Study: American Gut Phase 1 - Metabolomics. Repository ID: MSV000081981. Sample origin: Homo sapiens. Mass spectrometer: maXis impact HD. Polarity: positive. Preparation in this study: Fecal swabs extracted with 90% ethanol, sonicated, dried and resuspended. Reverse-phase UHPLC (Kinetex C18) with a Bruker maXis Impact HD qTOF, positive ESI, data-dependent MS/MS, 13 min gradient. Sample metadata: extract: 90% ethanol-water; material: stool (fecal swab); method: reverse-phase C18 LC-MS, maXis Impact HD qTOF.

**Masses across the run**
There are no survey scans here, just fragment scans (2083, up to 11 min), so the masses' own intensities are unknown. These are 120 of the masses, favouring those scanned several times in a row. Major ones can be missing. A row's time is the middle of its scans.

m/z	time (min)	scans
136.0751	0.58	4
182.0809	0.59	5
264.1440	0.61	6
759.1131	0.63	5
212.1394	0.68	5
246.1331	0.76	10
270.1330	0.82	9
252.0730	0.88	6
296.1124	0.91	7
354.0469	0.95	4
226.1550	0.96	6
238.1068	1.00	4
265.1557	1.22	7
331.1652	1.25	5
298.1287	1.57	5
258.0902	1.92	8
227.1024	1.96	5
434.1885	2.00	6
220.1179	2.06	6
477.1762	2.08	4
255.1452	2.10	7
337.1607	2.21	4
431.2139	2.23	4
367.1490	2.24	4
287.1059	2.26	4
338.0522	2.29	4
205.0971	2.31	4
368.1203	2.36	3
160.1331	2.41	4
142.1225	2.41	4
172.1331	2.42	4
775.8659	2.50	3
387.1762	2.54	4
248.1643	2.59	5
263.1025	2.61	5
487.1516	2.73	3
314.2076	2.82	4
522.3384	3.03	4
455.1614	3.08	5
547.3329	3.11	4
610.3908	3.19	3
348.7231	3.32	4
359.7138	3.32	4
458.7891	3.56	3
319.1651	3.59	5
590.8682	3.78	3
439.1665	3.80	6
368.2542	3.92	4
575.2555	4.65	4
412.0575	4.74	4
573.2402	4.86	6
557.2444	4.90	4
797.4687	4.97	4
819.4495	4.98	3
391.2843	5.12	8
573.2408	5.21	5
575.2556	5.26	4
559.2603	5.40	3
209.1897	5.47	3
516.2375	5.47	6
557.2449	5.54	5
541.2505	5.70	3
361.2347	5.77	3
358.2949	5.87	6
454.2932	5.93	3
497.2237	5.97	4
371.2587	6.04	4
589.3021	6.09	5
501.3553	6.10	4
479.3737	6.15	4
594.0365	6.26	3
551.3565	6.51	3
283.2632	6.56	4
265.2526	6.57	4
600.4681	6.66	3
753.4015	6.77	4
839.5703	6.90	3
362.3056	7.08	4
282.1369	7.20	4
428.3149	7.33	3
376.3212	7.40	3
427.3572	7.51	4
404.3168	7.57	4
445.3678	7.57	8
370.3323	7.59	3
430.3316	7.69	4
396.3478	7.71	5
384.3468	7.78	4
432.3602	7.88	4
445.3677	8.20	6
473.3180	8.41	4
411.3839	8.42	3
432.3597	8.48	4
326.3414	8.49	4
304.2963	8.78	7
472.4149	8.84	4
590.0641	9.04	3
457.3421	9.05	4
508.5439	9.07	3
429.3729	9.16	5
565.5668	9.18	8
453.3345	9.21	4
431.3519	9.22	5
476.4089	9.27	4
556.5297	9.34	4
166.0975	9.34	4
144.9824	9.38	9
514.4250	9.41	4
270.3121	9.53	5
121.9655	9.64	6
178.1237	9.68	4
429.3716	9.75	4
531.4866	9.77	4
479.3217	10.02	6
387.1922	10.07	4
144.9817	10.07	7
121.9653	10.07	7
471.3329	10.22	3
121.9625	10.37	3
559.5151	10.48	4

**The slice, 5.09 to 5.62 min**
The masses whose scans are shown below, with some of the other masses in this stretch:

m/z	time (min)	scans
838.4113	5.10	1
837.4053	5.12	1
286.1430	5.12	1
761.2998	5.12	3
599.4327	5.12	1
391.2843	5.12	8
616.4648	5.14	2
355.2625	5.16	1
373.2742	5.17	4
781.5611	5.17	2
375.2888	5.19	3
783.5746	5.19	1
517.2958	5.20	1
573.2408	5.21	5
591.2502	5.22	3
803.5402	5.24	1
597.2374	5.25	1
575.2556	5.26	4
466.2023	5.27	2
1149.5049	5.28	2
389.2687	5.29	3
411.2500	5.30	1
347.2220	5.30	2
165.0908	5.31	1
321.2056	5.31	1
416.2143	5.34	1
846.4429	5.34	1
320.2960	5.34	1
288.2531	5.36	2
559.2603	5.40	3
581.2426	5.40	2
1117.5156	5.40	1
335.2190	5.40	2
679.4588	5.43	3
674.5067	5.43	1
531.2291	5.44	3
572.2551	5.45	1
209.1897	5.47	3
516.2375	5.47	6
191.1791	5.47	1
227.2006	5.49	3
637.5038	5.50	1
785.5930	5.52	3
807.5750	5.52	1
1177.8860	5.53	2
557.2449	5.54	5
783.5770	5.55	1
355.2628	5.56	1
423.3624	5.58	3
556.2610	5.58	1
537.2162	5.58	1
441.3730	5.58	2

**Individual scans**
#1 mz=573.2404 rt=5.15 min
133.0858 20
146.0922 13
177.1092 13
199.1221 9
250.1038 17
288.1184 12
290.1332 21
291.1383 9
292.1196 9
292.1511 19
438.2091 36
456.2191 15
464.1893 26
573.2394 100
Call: Best ion formula, uncertain: C33H34FN2O6+. This scan alone may not settle the call.
Annotated peaks: 573.2394: precursor | 464.1893: C30H25FN2O2+• | 290.1332: C20H17FN+ | 288.1184: C20H15FN+ | 199.1221: C13H15N2+

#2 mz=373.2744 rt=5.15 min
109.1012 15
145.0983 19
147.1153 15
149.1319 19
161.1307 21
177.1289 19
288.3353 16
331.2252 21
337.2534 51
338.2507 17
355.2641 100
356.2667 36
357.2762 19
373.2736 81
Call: Best ion formula, uncertain: C24H37O3+. Possibly formed in the source.

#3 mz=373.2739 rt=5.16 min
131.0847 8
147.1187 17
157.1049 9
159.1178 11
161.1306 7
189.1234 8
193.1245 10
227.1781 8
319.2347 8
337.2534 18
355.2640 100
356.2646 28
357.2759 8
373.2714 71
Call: Ion formula C24H37O3+; adduct and structure open. Possibly formed in the source.

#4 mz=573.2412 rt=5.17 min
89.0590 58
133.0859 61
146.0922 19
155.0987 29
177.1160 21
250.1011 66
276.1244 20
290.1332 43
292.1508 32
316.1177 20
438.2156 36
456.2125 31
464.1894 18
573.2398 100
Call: Best ion formula, uncertain: C33H34FN2O6+. This scan alone may not settle the call.
Annotated peaks: 573.2398: precursor | 464.1894: C30H25FN2O2+• | 290.1332: C20H17FN+ | 276.1244: C12H19FNO5+ | 250.1011: C17H13FN+

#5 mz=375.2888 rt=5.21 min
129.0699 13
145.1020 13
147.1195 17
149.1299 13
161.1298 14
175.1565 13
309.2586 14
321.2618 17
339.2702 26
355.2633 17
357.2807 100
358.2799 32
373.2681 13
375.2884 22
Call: Ion formula C24H39O3+; adduct and structure open.

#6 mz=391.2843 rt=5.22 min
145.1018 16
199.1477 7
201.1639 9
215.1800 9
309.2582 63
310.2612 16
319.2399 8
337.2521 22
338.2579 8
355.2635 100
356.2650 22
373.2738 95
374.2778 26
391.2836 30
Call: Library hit: 12-Ketolithocholic acid; C24H38O4; [M+H]+; CC(CCC(=O)O)C1CCC2C3CCC4CC(O)CCC4(C)C3CC(=O)C12C.
Annotated peaks: 391.2836: precursor | 373.2738: C24H37O3+ (loss of H2O) | 355.2635: C24H35O2+ (loss of 2 H2O) | 337.2521: C24H33O+ (loss of 3 H2O) | 319.2399: C24H31+ | 309.2582: C23H33+ | 201.1639: C15H21+ (loss of C9H18O4) | 199.1477: C15H19+ (loss of C9H20O4)

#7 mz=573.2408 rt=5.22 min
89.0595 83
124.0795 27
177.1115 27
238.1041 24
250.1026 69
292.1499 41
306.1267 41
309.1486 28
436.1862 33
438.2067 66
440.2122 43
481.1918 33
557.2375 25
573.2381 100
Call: Ion C33H34FN2O6+, likely [M+H]+ of C33H33FN2O6; structure open. This scan alone may not settle the call.
Annotated peaks: 573.2381: precursor | 440.2122: C30H29FO2+• | 436.1862: C26H28O6+• | 306.1267: C23H16N+ | 292.1499: C20H19FN+ | 250.1026: C17H13FN+
Possible structures for C33H33FN2O6 [M+H]+ (probability): CC(C)c1c(C(=O)Nc2ccccc2)c(-c2ccccc2)c(-c2ccc(F)cc2)n1CCC(O)CC(O)C(=O)C(=O)O: 0.14 | CC(C)c1c(C(=O)Nc2ccccc2)c(-c2ccccc2)c(-c2ccc(F)cc2)n1CC(O)C(O)CC(=O)CC(=O)O (in silico): 0.03 | not listed: 0.83

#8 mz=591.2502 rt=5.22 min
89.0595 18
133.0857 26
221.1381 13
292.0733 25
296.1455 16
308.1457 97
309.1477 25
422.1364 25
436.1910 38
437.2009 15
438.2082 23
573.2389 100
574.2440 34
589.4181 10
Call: Ion C33H36FN2O7+, likely [M+H]+ of C33H35FN2O7; structure open.
Annotated peaks: 573.2389: C33H34FN2O6+ (loss of H2O) | 422.1364: C24H22O7+•

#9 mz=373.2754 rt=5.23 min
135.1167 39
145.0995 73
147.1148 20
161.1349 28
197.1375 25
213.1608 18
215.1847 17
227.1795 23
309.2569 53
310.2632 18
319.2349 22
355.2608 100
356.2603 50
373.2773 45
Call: Appears at about the same time as scan 6, and together they fit one molecule, C24H38O4, as [M+H]+ there and [M+H-H2O]+ here. That would make the ion C24H37O3+.

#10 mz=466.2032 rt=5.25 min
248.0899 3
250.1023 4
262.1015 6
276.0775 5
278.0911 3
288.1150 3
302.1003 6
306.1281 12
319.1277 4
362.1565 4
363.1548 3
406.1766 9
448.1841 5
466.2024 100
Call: No confident formula. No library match.

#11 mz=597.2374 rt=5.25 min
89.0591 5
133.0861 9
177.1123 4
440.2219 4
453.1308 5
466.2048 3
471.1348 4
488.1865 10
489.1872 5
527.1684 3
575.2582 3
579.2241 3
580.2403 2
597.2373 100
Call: Ion C33H35FN2NaO6+, likely [M+Na]+ of C33H35FN2O6; structure open. This ion alone may not settle the call.
Annotated peaks: 597.2373: precursor | 579.2241: C33H33FN2NaO5+ (loss of H2O) | 527.1684: C29H27FNNaO6+•

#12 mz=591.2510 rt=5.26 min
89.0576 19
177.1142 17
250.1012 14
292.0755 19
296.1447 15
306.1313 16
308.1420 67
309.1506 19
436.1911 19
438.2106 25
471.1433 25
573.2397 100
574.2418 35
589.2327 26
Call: Ion C33H36FN2O7+, likely [M+H]+ of C33H35FN2O7; structure open.
Annotated peaks: 573.2397: C33H34FN2O6+ (loss of H2O) | 471.1433: C28H23O7+ (loss of C5H13FN2) | 438.2106: C29H27FN2O+• | 308.1420: C23H18N+ | 296.1447: C19H19FNO+ | 250.1012: C17H13FN+

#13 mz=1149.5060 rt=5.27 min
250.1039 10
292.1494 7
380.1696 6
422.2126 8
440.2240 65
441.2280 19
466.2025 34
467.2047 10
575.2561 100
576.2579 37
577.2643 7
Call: Comes out with scan 11, and the two masses fit one molecule, C33H35FN2O6, as [M+Na]+ there and [2M+H]+ here. The ion is then C66H71F2N4O12+.

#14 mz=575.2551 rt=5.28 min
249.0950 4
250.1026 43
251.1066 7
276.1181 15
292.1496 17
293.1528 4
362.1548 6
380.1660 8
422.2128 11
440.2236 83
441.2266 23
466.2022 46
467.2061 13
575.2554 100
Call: Comes out with scan 11, and together they fit one molecule, C33H35FN2O6, as [M+Na]+ there and [M+H]+ here. That would make the ion C33H36FN2O6+.
Annotated peaks: 575.2554: precursor | 422.2128: C26H29FNO3+ (loss of C7H7NO3) | 380.1660: C23H23FNO3+ (loss of C10H13NO3) | 362.1548: C23H21FNO2+ | 292.1496: C20H19FN+ | 276.1181: C19H15FN+ | 250.1026: C17H13FN+

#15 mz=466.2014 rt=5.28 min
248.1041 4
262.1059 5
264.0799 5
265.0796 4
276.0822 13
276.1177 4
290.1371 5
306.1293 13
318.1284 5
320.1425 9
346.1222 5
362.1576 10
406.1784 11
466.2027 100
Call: Losses from the precursor: C2H4O2 to 406.1784, C6H10O4 to 320.1425. No confident formula. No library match.

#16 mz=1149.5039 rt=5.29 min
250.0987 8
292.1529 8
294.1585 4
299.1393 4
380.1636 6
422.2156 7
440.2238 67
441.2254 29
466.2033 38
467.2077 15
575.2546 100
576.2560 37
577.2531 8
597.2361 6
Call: Comes out with scan 11, and the two masses fit one molecule, C33H35FN2O6, as [M+Na]+ there and [2M+H]+ here. The ion is then C66H71F2N4O12+.
Annotated peaks: 292.1529: C16H22NO4+

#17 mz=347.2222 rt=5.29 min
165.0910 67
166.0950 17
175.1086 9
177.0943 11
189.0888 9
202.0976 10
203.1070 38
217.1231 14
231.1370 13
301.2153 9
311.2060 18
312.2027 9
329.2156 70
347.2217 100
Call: Ion formula C21H31O4+; adduct and structure open. This scan alone may not settle the call.

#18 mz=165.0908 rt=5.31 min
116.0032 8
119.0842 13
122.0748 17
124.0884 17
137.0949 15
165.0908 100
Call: Ion C10H13O2+, likely [M+H]+ of C10H12O2; structure open.

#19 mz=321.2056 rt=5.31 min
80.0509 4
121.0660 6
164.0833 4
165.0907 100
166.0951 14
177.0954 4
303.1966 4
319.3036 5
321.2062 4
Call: [M+H]+ of C19H28O4; best candidate, uncertain: 5'-Carboxy-alpha-chromanol, Cc1c(C)c2c(c(C)c1O)CCC(C)(CCCC(C)C(=O)O)O2.
Annotated peaks: 321.2062: precursor | 165.0907: C10H13O2+ (loss of C9H16O2)
Possible structures for C19H28O4 [M+H]+ (probability): 5'-Carboxy-alpha-chromanol, Cc1c(C)c2c(c(C)c1O)CCC(C)(CCCC(C)C(=O)O)O2: 0.63 | Cc1c(C)c2c(c(C)c1O)CCC(C)(CCC(=O)OC(C)C)O2: 0.06 | not listed: 0.31

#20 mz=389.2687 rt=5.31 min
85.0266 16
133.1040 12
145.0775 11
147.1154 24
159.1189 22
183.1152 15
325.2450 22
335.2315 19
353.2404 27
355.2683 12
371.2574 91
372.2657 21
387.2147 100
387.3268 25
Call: Ion C24H37O4+, likely [M+H]+ of C24H36O4; structure open. Much of the strong signal is not assigned to this ion.

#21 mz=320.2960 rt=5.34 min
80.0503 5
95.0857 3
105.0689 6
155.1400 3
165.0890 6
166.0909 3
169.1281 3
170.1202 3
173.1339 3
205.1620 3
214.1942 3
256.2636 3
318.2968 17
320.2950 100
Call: Low-mass fragments fit 105.0689 C8H9+, 95.0857 C7H11+. No confident formula. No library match.

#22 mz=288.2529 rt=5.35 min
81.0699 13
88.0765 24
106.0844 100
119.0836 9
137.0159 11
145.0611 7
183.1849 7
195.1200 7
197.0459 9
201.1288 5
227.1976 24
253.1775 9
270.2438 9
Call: Ion formula C16H34NO3+; adduct and structure open. This scan alone may not settle the call. Much of the strong signal is not assigned to this ion.

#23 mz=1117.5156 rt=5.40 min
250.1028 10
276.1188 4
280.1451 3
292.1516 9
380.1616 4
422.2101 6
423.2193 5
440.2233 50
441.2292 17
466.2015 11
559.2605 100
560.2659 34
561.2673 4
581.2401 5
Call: Ion formula C66H71F2N4O10+; adduct and structure open. This ion alone may not settle the call. Much of the strong signal is not assigned to this ion.

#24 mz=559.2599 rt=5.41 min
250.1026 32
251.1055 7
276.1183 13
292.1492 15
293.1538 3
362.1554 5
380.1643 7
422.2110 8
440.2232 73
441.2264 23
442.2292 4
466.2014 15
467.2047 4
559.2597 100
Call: Ion formula C33H36FN2O5+; adduct and structure open.
Annotated peaks: 559.2597: precursor | 440.2232: C26H31FNO4+ (loss of C7H5NO) | 362.1554: C23H21FNO2+ (loss of C10H15NO3) | 292.1492: C20H19FN+ | 276.1183: C19H15FN+ | 250.1026: C17H13FN+

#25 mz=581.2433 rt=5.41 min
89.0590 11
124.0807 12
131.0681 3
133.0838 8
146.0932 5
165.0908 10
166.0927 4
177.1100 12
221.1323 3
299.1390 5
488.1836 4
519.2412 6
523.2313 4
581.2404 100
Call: Low-mass fragments fit 89.0590 C4H9O2+. No confident formula. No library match.

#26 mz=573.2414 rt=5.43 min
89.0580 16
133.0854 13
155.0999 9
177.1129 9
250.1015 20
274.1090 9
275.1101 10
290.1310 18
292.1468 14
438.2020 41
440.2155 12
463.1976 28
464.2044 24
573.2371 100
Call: No confident formula. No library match.

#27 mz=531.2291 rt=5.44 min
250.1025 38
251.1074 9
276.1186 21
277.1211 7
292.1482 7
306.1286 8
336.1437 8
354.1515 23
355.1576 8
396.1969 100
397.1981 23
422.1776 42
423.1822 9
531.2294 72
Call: Best ion formula, uncertain: C31H32FN2O5+.
Annotated peaks: 531.2294: precursor | 422.1776: C28H23FN2O+• | 396.1969: C24H27FNO3+ (loss of C7H5NO2) | 354.1515: C24H19FN2+• | 306.1286: C20H17FNO+ | 292.1482: C20H19FN+ | 276.1186: C19H15FN+ | 250.1025: C17H13FN+

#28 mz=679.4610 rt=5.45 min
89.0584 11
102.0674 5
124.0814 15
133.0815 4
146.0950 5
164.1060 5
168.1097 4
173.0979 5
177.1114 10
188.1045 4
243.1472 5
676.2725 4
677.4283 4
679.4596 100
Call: Best ion formula, uncertain: C33H68NaO12+. This ion alone may not settle the call.

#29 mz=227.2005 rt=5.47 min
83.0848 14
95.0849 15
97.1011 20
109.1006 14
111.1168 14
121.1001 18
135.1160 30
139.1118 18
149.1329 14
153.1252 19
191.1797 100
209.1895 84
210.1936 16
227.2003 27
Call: Ion formula C14H27O2+; adduct and structure open. Likely class: Lactones.
Annotated peaks: 227.2003: precursor | 209.1895: C14H25O+ (loss of H2O) | 191.1797: C14H23+ (loss of 2 H2O) | 149.1329: C11H17+ | 139.1118: C9H15O+ (loss of C5H12O) | 121.1001: C9H13+ | 111.1168: C8H15+ (loss of C6H12O2) | 109.1006: C8H13+ (loss of C6H14O2) | 97.1011: C7H13+ (loss of C7H14O2) | 95.0849: C7H11+ (loss of C7H16O2) | 83.0848: C6H11+ (loss of C8H16O2)

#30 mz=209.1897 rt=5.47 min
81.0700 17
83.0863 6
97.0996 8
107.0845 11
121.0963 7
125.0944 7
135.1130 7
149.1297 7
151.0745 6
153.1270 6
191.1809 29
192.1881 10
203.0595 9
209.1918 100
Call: Losses from the precursor: C4H8 to 153.1270. Low-mass fragments fit 153.1270 C10H17O+, 81.0700 C6H9+. No confident formula. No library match.

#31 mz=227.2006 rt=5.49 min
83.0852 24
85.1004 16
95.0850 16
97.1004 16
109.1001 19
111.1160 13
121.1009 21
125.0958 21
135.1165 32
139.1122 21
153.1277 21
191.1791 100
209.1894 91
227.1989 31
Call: Tentatively delta-Tetradecalactone, CCCCCCCCCC1CCCC(=O)O1 or a related isomer (C14H26O2, [M+H]+). Likely class: Lactones.
Annotated peaks: 227.1989: precursor | 209.1894: C14H25O+ (loss of H2O) | 191.1791: C14H23+ (loss of 2 H2O) | 153.1277: C10H17O+ (loss of C4H10O) | 139.1122: C9H15O+ (loss of C5H12O) | 125.0958: C8H13O+ (loss of C6H14O) | 121.1009: C9H13+ | 111.1160: C8H15+ (loss of C6H12O2) | 109.1001: C8H13+ (loss of C6H14O2) | 97.1004: C7H13+ (loss of C7H14O2) | 95.0850: C7H11+ (loss of C7H16O2) | 85.1004: C6H13+ (loss of C8H14O2) | 83.0852: C6H11+ (loss of C8H16O2)
Possible structures for C14H26O2 [M+H]+ (probability): delta-Tetradecalactone, CCCCCCCCCC1CCCC(=O)O1: 0.36 | gamma-Tetradecalactone, CCCCCCCCCCC1CCC(=O)O1: 0.07 | 8-heptyloxocan-2-one, CCCCCCCC1CCCCCC(=O)O1: 0.04 | not listed: 0.53

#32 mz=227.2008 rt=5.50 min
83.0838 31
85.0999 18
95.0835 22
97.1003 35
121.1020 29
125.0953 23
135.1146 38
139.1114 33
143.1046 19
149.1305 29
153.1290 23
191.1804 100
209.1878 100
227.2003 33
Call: Ion formula C14H27O2+; adduct and structure open. This scan alone may not settle the call.

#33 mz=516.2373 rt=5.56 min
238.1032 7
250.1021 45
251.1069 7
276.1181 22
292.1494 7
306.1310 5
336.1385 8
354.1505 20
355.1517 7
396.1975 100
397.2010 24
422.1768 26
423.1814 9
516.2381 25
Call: Ion C31H32FN2O4+, likely [M+H]+ of C31H31FN2O4; structure open. The selected precursor is its M+1 isotope peak.

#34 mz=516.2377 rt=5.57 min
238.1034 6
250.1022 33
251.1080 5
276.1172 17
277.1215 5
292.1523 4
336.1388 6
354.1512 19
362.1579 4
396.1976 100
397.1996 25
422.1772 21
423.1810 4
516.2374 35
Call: Ion C31H32FN2O4+, likely [M+H]+ of C31H31FN2O4; structure open. The selected precursor is its M+1 isotope peak.

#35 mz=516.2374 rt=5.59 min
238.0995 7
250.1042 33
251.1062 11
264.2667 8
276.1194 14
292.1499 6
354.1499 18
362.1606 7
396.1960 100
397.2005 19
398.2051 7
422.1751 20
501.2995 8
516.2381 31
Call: Ion C31H32FN2O4+, likely [M+H]+ of C31H31FN2O4; structure open. The selected precursor is its M+1 isotope peak.

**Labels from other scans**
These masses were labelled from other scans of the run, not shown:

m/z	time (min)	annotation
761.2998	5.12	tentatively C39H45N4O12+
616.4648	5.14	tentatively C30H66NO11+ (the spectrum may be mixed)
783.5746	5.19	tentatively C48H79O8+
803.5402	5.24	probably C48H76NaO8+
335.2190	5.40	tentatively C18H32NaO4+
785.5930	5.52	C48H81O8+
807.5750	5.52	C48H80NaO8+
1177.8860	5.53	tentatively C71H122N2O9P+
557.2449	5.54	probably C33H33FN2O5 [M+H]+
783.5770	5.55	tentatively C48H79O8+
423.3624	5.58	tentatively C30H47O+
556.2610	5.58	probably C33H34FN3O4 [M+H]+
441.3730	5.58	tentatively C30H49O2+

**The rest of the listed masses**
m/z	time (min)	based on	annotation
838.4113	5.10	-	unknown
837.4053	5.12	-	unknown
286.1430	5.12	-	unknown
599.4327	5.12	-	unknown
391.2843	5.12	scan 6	putatively 12-Ketolithocholic acid, C24H38O4 [M+H]+
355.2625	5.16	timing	probably [M+H-2H2O]+ of the molecule that gives 391.2843 (putatively 12-Ketolithocholic acid)
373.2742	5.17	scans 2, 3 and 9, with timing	probably [M+H-H2O]+ of the molecule that gives 391.2843 (putatively 12-Ketolithocholic acid)
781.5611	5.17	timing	probably [2M+H]+ of the molecule that gives 391.2843 (putatively 12-Ketolithocholic acid)
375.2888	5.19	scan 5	probably C24H39O3+
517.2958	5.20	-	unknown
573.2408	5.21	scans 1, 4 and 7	probably C33H33FN2O6 [M+H]+
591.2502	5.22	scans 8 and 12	probably C33H35FN2O7 [M+H]+
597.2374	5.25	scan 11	probably C33H35FN2O6 [M+Na]+
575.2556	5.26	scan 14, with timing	probably [M+H]+ of the molecule that gives 597.2374 (C33H35FN2O6)
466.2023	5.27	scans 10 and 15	unknown
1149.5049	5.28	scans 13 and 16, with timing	probably [2M+H]+ of the molecule that gives 597.2374 (C33H35FN2O6)
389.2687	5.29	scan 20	probably C24H36O4 [M+H]+ (the spectrum may be mixed)
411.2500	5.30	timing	probably [M+Na]+ of the molecule that gives 389.2687 (C24H36O4)
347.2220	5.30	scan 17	probably C21H31O4+
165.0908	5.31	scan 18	probably C10H12O2 [M+H]+
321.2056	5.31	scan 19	tentatively 5'-Carboxy-alpha-chromanol, C19H28O4 [M+H]+
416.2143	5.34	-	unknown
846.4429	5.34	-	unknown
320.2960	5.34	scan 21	unknown
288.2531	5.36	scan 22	probably C16H34NO3+ (the spectrum may be mixed)
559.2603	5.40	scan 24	C33H36FN2O5+
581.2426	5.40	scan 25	unknown
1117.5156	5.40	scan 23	probably C66H71F2N4O10+ (the spectrum may be mixed)
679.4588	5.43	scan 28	tentatively C33H68NaO12+
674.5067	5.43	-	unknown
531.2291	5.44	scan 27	tentatively C31H32FN2O5+
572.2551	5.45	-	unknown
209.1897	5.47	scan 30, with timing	probably [M+H-H2O]+ of the molecule that gives 227.2006 (tentatively delta-Tetradecalactone or an isomer)
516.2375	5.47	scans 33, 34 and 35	perhaps an isotope peak of C31H32FN2O4+
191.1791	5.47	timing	probably [M+H-2H2O]+ of the molecule that gives 227.2006 (tentatively delta-Tetradecalactone or an isomer)
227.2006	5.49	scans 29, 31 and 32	tentatively delta-Tetradecalactone or an isomer, C14H26O2 [M+H]+
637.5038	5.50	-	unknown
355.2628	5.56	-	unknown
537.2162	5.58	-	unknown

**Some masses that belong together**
- At 5.12 min, 4 masses probably come from one molecule, putatively 12-Ketolithocholic acid (C24H38O4): 391.2843 [M+H]+, 373.2742 [M+H-H2O]+, 355.2625 [M+H-2H2O]+ and 781.5611 [2M+H]+.
- At 5.25 min, 3 masses probably come from one molecule, C33H35FN2O6: 597.2374 [M+Na]+, 575.2556 [M+H]+ and 1149.5049 [2M+H]+.
- At 5.29 min, 2 masses probably come from one molecule, C24H36O4: 389.2687 [M+H]+ and 411.2500 [M+Na]+.
- At 5.49 min, 3 masses probably come from one molecule, tentatively delta-Tetradecalactone or an isomer (C14H26O2): 227.2006 [M+H]+, 209.1897 [M+H-H2O]+ and 191.1791 [M+H-2H2O]+.